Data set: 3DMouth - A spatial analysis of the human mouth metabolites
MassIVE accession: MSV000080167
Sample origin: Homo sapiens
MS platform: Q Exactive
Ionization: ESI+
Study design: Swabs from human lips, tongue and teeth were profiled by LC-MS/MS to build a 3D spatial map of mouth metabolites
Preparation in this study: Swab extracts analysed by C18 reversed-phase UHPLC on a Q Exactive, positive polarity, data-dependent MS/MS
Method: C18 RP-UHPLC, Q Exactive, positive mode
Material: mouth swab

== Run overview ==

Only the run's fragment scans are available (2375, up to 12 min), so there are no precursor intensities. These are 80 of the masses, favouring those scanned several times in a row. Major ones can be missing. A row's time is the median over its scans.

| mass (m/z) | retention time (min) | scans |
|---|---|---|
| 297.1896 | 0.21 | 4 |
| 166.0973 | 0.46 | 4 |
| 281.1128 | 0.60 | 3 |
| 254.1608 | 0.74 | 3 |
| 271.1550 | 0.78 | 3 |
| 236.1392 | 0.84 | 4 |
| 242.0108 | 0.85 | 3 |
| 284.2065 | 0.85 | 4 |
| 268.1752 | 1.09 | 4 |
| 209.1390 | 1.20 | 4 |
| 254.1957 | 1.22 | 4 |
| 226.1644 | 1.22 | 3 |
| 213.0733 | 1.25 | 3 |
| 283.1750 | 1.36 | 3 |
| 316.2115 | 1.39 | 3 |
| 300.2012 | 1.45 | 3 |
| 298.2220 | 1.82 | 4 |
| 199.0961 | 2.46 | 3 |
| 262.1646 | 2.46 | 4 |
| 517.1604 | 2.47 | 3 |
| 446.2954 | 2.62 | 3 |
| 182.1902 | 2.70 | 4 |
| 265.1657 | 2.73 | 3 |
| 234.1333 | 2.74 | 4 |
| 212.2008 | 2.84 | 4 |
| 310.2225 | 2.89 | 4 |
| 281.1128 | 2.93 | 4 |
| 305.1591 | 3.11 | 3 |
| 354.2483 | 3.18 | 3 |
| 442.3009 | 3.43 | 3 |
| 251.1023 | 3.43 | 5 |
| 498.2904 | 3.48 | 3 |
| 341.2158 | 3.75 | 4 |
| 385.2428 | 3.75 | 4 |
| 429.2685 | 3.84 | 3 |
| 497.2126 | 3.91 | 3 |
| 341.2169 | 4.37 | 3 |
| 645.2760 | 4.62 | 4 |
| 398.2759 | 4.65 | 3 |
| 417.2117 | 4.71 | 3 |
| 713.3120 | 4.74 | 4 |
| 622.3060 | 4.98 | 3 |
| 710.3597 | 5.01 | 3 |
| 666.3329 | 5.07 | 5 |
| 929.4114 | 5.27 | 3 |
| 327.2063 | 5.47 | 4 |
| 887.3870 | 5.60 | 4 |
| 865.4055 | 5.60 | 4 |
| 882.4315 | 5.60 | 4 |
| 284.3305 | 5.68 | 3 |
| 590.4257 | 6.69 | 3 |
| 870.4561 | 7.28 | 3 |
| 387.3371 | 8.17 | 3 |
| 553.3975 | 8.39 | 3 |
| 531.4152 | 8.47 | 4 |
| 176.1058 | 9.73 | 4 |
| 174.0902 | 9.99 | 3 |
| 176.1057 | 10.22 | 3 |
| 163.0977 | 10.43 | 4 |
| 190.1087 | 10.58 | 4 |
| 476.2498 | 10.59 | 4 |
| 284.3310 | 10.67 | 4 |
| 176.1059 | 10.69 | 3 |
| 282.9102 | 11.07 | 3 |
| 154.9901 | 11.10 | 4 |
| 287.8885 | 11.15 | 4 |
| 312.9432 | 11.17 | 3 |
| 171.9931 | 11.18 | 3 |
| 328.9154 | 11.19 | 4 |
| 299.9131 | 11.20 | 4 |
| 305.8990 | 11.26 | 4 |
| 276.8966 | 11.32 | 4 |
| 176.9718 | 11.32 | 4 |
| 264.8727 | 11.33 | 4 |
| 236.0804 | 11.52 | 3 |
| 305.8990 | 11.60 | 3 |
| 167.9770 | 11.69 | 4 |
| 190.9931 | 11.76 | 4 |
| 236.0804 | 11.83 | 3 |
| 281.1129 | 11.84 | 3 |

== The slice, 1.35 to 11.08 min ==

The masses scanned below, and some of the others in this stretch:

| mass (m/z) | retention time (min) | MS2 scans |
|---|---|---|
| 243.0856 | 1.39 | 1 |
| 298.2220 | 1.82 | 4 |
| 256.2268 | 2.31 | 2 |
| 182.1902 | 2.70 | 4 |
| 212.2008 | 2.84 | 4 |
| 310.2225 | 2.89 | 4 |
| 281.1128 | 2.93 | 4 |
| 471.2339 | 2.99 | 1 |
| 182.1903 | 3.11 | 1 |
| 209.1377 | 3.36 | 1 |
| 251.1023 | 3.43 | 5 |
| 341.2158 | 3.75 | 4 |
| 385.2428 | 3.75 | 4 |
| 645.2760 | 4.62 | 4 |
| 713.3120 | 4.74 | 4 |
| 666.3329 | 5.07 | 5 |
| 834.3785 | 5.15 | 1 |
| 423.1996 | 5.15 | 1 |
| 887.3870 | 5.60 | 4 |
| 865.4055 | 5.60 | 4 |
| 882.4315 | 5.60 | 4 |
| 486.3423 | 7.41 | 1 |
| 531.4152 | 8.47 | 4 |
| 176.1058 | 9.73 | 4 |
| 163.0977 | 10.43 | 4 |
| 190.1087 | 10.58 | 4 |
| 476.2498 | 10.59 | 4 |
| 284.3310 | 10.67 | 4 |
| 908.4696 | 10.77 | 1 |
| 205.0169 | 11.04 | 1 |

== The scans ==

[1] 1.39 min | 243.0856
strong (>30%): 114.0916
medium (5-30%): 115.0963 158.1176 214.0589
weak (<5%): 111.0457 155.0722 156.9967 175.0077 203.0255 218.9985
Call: Best ion formula, uncertain: C11H15O6+. May be an in-source fragment. Some main peaks are unassigned, so the spectrum may be mixed.

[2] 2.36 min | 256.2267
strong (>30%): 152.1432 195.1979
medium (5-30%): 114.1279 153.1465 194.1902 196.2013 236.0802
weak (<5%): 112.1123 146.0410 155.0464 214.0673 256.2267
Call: Small ions: 152.1432 C10H18N+, 114.1279 C7H16N+. No formula scored well. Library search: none.

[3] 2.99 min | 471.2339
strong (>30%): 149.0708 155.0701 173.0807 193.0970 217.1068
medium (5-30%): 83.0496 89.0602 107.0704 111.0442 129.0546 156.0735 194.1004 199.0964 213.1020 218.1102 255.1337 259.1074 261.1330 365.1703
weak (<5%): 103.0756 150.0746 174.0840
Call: Fragments: 261.1330 C12H21O6+, 193.0970 C10H13N2O2+, 173.0807 C8H13O4+, 149.0708 C8H9N2O+, 111.0442 C6H7O2+, 89.0602 C4H9O2+. C22H35N2O9+; most likely C22H34N2O9 as [M+H]+. No structure assigned.

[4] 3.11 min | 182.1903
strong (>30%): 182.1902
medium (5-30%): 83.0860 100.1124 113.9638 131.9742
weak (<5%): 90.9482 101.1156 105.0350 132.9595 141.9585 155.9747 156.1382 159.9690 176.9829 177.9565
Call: Assigned product ions: 100.1124 C6H14N+, 83.0860 C6H11+. Ion formula C12H24N+; adduct and structure open.

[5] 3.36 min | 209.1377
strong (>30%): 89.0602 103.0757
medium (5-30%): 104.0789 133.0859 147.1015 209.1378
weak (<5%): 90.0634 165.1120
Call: [M+H]+ of C9H20O5; a weak lead is COCCOCCOCCOCCO or something close to it. Likely class: Organooxygen compounds.
Possible structures for C9H20O5 [M+H]+ (probability):
- 50% COCCOCCOCCOCCO
- 50% other

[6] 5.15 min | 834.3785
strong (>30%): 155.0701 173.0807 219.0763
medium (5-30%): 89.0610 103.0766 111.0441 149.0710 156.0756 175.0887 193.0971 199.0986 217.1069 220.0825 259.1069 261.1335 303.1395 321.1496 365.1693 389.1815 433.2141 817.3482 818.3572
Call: Small ions: 103.0766 C5H11O2+, 89.0610 C4H9O2+. No formula scored well. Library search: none.

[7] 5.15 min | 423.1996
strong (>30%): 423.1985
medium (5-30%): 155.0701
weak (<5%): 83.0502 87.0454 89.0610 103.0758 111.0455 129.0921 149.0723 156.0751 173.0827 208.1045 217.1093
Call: C20H32NaO8+; most likely C20H32O8 as [M+Na]+. No structure assigned. This ion alone may not settle the call.

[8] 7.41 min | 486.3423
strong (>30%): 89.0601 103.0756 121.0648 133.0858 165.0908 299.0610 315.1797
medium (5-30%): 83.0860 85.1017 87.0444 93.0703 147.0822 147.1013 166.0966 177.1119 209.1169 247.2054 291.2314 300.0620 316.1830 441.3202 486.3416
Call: Precursor loses CH3NO to 441.3202. Assigned ions: 247.2054 C17H27O+, 121.0648 C8H9O+, 103.0756 C5H11O2+, 87.0444 C4H7O2+, 85.1017 C6H13+, 83.0860 C6H11+. C26H48NO7+; most likely C26H44O7 as [M+NH4]+. No structure assigned.
Possible structures for C26H44O7 [M+NH4]+ (probability):
- 13% CCCCCCCCCc1ccc(OCCOCCOCCOCCOCCC(=O)O)cc1
- 87% other

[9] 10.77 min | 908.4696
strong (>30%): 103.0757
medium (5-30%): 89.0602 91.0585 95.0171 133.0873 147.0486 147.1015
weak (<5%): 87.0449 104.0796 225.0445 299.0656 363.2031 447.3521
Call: Small ions: 89.0602 C4H9O2+. No formula scored well. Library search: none.

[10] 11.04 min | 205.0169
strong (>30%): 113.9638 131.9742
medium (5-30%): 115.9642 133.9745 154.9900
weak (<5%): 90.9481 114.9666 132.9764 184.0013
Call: Likely inorganic or metal-containing ion.

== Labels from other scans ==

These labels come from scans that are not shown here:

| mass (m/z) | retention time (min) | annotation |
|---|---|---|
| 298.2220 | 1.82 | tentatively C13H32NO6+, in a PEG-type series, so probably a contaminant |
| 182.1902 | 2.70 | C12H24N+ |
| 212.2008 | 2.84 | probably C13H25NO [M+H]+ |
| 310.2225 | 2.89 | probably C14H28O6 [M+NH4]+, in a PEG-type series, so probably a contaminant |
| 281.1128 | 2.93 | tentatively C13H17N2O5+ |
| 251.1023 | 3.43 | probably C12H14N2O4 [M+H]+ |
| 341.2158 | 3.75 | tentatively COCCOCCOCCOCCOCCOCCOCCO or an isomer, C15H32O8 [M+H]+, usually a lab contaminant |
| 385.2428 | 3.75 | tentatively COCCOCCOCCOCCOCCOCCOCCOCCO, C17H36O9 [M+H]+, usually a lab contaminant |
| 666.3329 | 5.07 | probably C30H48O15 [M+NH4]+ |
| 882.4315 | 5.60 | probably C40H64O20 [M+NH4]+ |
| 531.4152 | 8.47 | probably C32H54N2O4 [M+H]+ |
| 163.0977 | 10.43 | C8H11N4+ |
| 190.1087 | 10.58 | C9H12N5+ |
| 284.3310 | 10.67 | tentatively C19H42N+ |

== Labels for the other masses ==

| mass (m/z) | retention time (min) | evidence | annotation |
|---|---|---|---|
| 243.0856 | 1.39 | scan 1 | tentatively C11H15O6+ (the spectrum may be mixed) |
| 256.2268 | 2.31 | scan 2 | unlabelled |
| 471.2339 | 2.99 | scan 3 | probably C22H34N2O9 [M+H]+ |
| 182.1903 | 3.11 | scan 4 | probably C12H24N+ |
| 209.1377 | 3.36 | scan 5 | tentatively COCCOCCOCCOCCO or an isomer, C9H20O5 [M+H]+, usually a lab contaminant |
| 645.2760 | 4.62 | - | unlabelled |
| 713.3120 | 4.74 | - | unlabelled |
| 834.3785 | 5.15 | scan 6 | unlabelled |
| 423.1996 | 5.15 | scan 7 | probably C20H32O8 [M+Na]+ |
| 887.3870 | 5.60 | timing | probably [M+Na]+ of the molecule that gives 882.4315 (C40H64O20) |
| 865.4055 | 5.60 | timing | probably [M+H]+ of the molecule that gives 882.4315 (C40H64O20) |
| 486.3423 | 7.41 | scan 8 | probably C26H44O7 [M+NH4]+, in a PEG-type series, so probably a contaminant |
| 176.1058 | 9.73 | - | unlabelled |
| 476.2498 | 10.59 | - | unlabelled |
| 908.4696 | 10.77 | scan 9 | unlabelled |
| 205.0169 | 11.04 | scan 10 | probably an inorganic or metal-containing ion |

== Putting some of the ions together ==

- At 5.60 min, 3 masses probably come from one molecule, C40H64O20: 882.4315 [M+NH4]+, 865.4055 [M+H]+ and 887.3870 [M+Na]+.